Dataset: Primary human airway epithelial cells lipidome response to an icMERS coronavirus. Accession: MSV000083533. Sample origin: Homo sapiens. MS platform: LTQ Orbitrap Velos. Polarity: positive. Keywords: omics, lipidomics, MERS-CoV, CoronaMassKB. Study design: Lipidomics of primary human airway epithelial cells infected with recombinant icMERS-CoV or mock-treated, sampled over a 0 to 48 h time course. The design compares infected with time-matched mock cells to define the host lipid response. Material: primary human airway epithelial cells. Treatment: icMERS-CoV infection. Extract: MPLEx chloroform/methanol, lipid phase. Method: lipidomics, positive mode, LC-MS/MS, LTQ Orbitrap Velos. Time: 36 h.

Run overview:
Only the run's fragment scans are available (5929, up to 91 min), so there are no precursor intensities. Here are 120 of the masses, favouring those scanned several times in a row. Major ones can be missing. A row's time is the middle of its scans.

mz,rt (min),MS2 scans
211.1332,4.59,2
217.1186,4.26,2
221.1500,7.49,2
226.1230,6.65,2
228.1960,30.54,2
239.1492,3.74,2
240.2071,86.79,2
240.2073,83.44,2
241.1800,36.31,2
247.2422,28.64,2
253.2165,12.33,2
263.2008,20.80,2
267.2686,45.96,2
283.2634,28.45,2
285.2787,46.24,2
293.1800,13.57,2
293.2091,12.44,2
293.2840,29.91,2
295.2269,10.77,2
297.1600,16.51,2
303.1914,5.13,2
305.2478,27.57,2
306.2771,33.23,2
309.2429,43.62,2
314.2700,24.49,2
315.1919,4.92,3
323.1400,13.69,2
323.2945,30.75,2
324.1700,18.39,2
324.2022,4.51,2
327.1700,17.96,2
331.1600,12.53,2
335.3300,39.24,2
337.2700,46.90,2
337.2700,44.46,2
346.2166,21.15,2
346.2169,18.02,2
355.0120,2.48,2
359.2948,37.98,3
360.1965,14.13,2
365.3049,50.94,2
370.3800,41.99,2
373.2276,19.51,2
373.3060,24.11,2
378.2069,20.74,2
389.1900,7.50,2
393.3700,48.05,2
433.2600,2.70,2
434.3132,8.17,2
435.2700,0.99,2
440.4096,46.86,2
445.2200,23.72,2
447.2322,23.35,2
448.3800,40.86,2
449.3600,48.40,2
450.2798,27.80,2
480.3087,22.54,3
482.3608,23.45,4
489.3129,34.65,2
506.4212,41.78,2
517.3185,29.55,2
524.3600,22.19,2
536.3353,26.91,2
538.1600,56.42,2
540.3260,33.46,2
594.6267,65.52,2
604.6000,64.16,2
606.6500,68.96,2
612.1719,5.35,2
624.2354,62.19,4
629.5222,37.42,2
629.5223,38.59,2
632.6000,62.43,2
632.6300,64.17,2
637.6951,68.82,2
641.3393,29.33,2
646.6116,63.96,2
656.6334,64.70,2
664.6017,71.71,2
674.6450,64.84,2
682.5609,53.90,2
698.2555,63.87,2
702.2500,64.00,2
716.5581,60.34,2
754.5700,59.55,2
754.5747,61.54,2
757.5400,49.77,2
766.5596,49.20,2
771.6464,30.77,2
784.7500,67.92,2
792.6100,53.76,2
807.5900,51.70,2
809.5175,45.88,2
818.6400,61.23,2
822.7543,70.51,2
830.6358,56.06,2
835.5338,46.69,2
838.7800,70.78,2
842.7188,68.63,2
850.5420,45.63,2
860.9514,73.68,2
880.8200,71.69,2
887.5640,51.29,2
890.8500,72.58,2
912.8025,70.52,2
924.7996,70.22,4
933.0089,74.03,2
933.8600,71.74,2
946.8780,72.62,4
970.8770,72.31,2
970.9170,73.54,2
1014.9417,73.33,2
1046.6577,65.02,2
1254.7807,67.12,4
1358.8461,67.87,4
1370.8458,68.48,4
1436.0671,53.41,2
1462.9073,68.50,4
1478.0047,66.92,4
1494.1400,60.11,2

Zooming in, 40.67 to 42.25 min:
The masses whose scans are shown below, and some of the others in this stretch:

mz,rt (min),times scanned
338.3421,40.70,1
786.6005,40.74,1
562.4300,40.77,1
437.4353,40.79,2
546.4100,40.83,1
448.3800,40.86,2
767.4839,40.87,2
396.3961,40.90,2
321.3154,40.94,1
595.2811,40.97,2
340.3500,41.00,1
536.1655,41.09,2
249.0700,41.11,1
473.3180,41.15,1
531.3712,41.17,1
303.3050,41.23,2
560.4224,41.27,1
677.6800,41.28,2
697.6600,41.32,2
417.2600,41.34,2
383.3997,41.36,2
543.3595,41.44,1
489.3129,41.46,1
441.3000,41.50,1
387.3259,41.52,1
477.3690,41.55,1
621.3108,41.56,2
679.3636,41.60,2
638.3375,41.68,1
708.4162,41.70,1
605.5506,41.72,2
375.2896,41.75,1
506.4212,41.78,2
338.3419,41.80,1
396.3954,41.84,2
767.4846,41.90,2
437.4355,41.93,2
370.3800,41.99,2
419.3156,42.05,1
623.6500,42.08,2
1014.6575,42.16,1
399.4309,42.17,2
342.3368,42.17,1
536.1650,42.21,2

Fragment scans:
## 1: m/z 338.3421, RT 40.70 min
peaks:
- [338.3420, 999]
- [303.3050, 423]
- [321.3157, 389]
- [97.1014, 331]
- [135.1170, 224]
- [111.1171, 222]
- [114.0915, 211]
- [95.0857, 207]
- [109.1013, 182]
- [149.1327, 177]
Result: C22H44NO+; most likely C22H43NO as [M+H]+. No structure assigned.
Annotated peaks: 338.3420 = precursor | 321.3157 = C22H41O+ loss of NH3 | 303.3050 = C22H39+ loss of H2O + NH3 | 149.1327 = C11H17+ | 135.1170 = C10H15+ | 114.0915 = C6H12NO+ | 111.1171 = C8H15+ | 109.1013 = C8H13+ | 97.1014 = C7H13+ | 95.0857 = C7H11+

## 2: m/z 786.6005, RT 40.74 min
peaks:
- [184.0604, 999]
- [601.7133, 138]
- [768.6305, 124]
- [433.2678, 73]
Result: Best ion formula, uncertain: C44H85NO8P+.
Annotated peaks: 184.0604 = C8H10NO4+

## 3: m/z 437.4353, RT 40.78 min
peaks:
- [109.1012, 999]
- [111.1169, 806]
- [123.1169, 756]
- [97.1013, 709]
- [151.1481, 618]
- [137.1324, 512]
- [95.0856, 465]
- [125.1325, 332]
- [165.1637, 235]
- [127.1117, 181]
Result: C29H57O2+; most likely C29H56O2 as [M+H]+. No structure assigned.
Annotated peaks: 165.1637 = C12H21+ | 151.1481 = C11H19+ | 137.1324 = C10H17+ | 127.1117 = C8H15O+ | 125.1325 = C9H17+ | 123.1169 = C9H15+ | 111.1169 = C8H15+ | 109.1012 = C8H13+ | 97.1013 = C7H13+ | 95.0856 = C7H11+

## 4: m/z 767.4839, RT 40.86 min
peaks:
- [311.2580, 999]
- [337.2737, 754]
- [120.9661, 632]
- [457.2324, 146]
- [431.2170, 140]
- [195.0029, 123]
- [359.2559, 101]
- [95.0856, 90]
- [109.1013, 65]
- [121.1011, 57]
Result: C40H73NaO10P+; most likely C40H73O10P as [M+Na]+. No structure assigned.
Annotated peaks: 457.2324 = C21H39NaO7P+ | 431.2170 = C19H37NaO7P+ | 359.2559 = C21H36NaO3+ | 311.2580 = C19H35O3+ | 195.0029 = C3H9NaO6P+ | 121.1011 = C9H13+ | 109.1013 = C8H13+ | 95.0856 = C7H11+

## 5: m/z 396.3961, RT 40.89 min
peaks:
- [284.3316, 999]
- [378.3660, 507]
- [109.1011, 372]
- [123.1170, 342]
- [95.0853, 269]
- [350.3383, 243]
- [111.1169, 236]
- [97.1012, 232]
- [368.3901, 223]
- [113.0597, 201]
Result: Small ions: 123.1170 C9H15+, 111.1169 C8H15+, 109.1011 C8H13+, 97.1012 C7H13+, 95.0853 C7H11+.

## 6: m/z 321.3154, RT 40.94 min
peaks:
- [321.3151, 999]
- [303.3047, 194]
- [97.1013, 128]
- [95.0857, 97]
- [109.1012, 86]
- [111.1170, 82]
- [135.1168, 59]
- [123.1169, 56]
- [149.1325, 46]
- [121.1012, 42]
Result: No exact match. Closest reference: Lactobacillic acid, CCCCCCC1CC1CCCCCCCCCC(=O)O ([M+H-H2O]+ 279.2682), shifted by +42.0470 (+C3H6). 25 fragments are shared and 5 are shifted. Ion formula C22H41O+.
Annotated peaks: 321.3151 = precursor | 303.3047 = C22H39+ loss of H2O | 149.1325 = C11H17+ | 135.1168 = C10H15+ | 123.1169 = C9H15+ | 121.1012 = C9H13+ | 111.1170 = C8H15+ | 109.1012 = C8H13+ | 97.1013 = C7H13+ | 95.0857 = C7H11+

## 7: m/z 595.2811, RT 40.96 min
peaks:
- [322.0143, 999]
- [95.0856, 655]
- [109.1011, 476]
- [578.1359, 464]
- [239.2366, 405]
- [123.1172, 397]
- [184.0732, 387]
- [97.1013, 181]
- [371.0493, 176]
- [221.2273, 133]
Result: Small ions: 123.1172 C9H15+, 109.1011 C8H13+, 97.1013 C7H13+, 95.0856 C7H11+.

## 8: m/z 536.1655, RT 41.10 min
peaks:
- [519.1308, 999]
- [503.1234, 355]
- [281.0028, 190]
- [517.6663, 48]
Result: Reads as siloxane background ion. This scan alone may not settle the call.

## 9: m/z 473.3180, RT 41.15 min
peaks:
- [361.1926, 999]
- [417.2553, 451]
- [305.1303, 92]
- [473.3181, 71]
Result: C29H46O3P+; most likely C29H45O3P as [M+H]+. No structure assigned.
Annotated peaks: 473.3181 = precursor | 417.2553 = C25H38O3P+ loss of C4H8 | 361.1926 = C21H30O3P+ | 305.1303 = C17H22O3P+

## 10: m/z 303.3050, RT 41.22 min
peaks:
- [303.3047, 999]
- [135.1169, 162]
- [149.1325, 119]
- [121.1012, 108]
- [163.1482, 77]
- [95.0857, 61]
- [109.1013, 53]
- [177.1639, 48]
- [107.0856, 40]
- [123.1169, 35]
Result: The ion is C22H39+.
Possible structures for C22H38 [M+H]+ (probability): CCC=CCC=CCC=CCC=CCCCCCCCCC (in silico) (0.11) | none of these (0.89)
Annotated peaks: 303.3047 = precursor | 177.1639 = C13H21+ | 163.1482 = C12H19+ | 149.1325 = C11H17+ | 135.1169 = C10H15+ | 123.1169 = C9H15+ | 121.1012 = C9H13+ | 109.1013 = C8H13+ | 107.0856 = C8H11+ | 95.0857 = C7H11+

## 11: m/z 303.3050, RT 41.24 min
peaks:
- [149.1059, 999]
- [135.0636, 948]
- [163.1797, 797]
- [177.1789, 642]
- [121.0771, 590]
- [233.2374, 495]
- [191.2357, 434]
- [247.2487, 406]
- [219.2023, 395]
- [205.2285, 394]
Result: The ion is C22H39+. This scan alone may not settle the call. Some main peaks are unassigned, so the spectrum may be mixed.

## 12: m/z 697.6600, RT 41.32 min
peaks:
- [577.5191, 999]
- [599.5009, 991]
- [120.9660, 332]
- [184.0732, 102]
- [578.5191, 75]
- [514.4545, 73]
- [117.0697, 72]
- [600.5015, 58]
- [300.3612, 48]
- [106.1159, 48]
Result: Reads as inorganic or metal-containing ion.

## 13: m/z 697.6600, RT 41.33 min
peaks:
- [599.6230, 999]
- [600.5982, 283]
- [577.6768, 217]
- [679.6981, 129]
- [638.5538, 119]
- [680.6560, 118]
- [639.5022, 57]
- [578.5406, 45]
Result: Reads as inorganic or metal-containing ion.

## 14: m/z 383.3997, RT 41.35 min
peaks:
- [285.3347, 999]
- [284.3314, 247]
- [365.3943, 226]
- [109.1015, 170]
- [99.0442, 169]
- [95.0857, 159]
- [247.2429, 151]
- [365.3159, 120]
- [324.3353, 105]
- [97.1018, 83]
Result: Best ion formula, uncertain: C24H51N2O+.

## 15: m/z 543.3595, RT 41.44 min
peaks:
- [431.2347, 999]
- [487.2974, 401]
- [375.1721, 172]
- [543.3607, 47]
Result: C33H52O4P+; most likely C33H51O4P as [M+H]+. No structure assigned.
Possible structures for C33H51O4P [M+H]+ (probability): CCC(C)OP1(=O)Oc2c(cc(C(C)(C)C)cc2C(C)(C)C)Cc2cc(C(C)(C)C)cc(C(C)(C)C)c2O1 (0.14) | none of these (0.86)
Annotated peaks: 543.3607 = precursor | 487.2974 = C29H44O4P+ loss of C4H8 | 431.2347 = C25H36O4P+ | 375.1721 = C21H28O4P+

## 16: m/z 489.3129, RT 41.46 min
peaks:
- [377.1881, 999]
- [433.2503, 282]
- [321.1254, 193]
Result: C29H46O4P+; most likely C29H45O4P as [M+H]+. No structure assigned.
Possible structures for C29H45O4P [M+H]+ (probability): bis(2,4-ditert-butylphenyl) methyl phosphate, COP(=O)(Oc1ccc(C(C)(C)C)cc1C(C)(C)C)Oc1ccc(C(C)(C)C)cc1C(C)(C)C (0.30) | none of these (0.70)
Annotated peaks: 433.2503 = C25H38O4P+ loss of C4H8 | 377.1881 = C21H30O4P+ | 321.1254 = C17H22O4P+

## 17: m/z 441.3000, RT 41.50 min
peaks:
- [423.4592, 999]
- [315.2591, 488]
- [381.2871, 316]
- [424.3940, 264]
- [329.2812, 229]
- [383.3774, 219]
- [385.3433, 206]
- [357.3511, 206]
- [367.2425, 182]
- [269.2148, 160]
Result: Best ion formula, uncertain: C26H42NaO4+. This scan alone may not settle the call.

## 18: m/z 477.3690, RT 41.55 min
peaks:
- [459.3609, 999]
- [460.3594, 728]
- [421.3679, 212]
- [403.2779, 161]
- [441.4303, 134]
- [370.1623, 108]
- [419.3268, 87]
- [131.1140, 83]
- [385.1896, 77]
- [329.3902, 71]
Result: Best ion formula, uncertain: C28H49N2O4+.
Annotated peaks: 459.3609 = C28H47N2O3+ loss of H2O | 421.3679 = C27H49O3+ loss of CN2O | 419.3268 = C25H43N2O3+ loss of C3H6O

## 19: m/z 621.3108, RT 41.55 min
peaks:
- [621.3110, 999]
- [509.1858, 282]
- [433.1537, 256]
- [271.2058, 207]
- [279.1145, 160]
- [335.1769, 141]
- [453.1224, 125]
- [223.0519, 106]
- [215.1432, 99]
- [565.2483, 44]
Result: C33H51O7P2+; most likely C33H50O7P2 as [M+H]+. No structure assigned.
Annotated peaks: 621.3110 = precursor | 565.2483 = C29H43O7P2+ loss of C4H8 | 509.1858 = C25H35O7P2+ | 453.1224 = C21H27O7P2+ | 433.1537 = C19H31O7P2+ | 279.1145 = C15H20O3P+ | 271.2058 = C19H27O+ | 223.0519 = C11H12O3P+ | 215.1432 = C15H19O+

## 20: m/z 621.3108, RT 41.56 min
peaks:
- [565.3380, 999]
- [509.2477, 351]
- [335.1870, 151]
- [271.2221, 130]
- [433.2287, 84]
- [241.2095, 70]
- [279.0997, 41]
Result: The ion is C33H51O7P2+. This scan alone may not settle the call. Some main peaks are unassigned, so the spectrum may be mixed.

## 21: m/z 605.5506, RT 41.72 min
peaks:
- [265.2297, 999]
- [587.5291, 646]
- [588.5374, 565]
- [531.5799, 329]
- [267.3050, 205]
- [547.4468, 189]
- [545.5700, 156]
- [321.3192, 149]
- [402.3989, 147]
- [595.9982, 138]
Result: The ion is C39H73O4+. This scan alone may not settle the call.

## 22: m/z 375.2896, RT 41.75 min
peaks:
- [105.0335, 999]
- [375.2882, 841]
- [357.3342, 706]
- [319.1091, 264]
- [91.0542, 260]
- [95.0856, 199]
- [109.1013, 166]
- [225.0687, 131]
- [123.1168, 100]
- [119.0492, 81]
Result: Best ion formula, uncertain: C24H39O3+.
Annotated peaks: 375.2882 = precursor | 123.1168 = C9H15+ | 119.0492 = C8H7O+ | 109.1013 = C8H13+ | 105.0335 = C7H5O+ | 95.0856 = C7H11+ | 91.0542 = C7H7+

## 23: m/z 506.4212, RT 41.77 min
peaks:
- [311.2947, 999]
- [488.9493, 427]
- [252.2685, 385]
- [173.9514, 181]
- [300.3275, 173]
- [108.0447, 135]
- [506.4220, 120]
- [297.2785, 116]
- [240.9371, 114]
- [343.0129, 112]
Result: Small ions: 108.0447 C6H6NO+.

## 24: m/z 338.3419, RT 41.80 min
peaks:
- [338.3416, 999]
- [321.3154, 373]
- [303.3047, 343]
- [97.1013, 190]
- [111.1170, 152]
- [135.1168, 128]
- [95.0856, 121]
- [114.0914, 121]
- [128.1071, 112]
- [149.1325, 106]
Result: C22H44NO+; most likely C22H43NO as [M+H]+. No structure assigned.
Annotated peaks: 338.3416 = precursor | 321.3154 = C22H41O+ loss of NH3 | 303.3047 = C22H39+ loss of H2O + NH3 | 149.1325 = C11H17+ | 135.1168 = C10H15+ | 128.1071 = C7H14NO+ | 114.0914 = C6H12NO+ | 111.1170 = C8H15+ | 97.1013 = C7H13+ | 95.0856 = C7H11+

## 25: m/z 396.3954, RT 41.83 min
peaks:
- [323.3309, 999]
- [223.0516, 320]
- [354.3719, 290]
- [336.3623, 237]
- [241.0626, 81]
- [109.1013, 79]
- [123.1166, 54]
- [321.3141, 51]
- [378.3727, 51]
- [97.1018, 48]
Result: Small ions: 123.1166 C9H15+, 109.1013 C8H13+.

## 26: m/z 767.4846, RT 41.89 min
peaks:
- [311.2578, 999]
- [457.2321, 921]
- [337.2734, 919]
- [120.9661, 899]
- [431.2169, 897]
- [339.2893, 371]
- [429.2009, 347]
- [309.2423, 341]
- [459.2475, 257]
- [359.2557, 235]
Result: C40H73NaO10P+; most likely C40H73O10P as [M+Na]+. No structure assigned.
Annotated peaks: 459.2475 = C21H41NaO7P+ | 457.2321 = C21H39NaO7P+ | 431.2169 = C19H37NaO7P+ | 429.2009 = C19H35NaO7P+ | 359.2557 = C21H36NaO3+ | 309.2423 = C19H33O3+

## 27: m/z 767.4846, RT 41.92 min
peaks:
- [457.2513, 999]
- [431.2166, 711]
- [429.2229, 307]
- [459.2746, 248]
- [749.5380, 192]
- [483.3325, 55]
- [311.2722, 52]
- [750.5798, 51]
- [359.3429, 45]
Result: Best ion formula, uncertain: C40H73NaO10P+. This scan alone may not settle the call.
Annotated peaks: 431.2166 = C19H37NaO7P+

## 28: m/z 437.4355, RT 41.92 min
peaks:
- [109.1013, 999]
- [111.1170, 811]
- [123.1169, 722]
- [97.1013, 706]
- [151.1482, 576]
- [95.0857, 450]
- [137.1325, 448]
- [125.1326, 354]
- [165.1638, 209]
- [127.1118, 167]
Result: C29H57O2+; most likely C29H56O2 as [M+H]+. No structure assigned.
Annotated peaks: 165.1638 = C12H21+ | 151.1482 = C11H19+ | 137.1325 = C10H17+ | 127.1118 = C8H15O+ | 125.1326 = C9H17+ | 123.1169 = C9H15+ | 111.1170 = C8H15+ | 109.1013 = C8H13+ | 97.1013 = C7H13+ | 95.0857 = C7H11+

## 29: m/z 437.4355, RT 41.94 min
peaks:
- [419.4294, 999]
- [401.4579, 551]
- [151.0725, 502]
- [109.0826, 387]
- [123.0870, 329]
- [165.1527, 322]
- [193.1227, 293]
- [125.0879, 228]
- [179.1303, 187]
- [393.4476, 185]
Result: Best ion formula, uncertain: C29H57O2+. Some main peaks are unassigned, so the spectrum may be mixed.

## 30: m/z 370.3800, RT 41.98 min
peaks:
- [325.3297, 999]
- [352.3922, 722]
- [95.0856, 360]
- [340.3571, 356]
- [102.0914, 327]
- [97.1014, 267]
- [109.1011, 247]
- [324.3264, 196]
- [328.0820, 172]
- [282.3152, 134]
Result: Small ions: 109.1011 C8H13+, 97.1014 C7H13+, 95.0856 C7H11+.

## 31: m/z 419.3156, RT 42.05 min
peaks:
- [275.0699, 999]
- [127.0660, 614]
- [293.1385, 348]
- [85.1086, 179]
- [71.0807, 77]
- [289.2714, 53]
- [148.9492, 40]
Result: Best ion formula, uncertain: C26H43O4+. This scan alone may not settle the call. Some main peaks are unassigned, so the spectrum may be mixed.

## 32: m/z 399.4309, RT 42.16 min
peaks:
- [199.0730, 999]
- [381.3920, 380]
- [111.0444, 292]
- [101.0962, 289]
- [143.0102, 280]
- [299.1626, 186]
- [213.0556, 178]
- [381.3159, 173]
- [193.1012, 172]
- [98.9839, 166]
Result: Small ions: 111.0444 C6H7O2+.

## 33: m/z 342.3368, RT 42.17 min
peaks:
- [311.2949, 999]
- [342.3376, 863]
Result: The ion is C21H44NO2+.
Annotated peaks: 342.3376 = precursor | 311.2949 = C20H39O2+ loss of CH5N

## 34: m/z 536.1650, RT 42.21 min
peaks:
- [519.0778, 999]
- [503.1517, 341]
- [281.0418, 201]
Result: Reads as siloxane background ion. This scan alone may not settle the call.

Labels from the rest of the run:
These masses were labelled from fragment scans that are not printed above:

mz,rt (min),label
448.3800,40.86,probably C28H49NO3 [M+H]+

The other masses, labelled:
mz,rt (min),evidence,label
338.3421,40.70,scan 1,probably C22H43NO [M+H]+
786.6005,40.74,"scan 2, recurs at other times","tentatively C44H85NO8P+ (perhaps background, or a peak's tail)"
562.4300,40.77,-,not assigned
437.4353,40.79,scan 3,probably C29H56O2 [M+H]+
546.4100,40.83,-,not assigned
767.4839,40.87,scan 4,probably C40H73O10P [M+Na]+
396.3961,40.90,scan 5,not assigned
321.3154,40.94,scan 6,C22H41O+
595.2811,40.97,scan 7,not assigned
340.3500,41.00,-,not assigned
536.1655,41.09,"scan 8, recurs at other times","probably a siloxane background ion (perhaps background, or a peak's tail)"
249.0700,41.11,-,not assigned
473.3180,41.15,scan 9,probably C29H45O3P [M+H]+
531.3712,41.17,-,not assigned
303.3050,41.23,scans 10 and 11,C22H39+
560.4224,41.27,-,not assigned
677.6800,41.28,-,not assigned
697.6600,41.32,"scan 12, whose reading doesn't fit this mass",not assigned
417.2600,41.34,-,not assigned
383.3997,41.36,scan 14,tentatively C24H51N2O+
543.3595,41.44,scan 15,probably C33H51O4P [M+H]+
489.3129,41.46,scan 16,probably C29H45O4P [M+H]+
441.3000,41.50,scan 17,tentatively C26H42NaO4+
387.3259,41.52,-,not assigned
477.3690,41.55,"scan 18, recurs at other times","tentatively C28H49N2O4+ (perhaps background, or a peak's tail)"
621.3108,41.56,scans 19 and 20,probably C33H50O7P2 [M+H]+
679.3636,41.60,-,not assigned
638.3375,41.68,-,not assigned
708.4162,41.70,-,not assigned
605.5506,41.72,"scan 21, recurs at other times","probably C39H73O4+ (perhaps background, or a peak's tail)"
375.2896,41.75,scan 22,tentatively C24H39O3+
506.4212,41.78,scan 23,not assigned
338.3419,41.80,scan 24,probably C22H43NO [M+H]+
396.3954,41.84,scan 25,not assigned
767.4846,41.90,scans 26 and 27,probably C40H73O10P [M+Na]+
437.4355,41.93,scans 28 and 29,probably C29H56O2 [M+H]+
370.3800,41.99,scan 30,not assigned
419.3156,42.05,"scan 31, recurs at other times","tentatively C26H43O4+ (the spectrum may be mixed) (perhaps background, or a peak's tail)"
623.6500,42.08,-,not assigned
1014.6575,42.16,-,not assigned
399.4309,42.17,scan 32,not assigned
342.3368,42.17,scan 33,C21H44NO2+
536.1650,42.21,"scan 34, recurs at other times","probably a siloxane background ion (perhaps background, or a peak's tail)"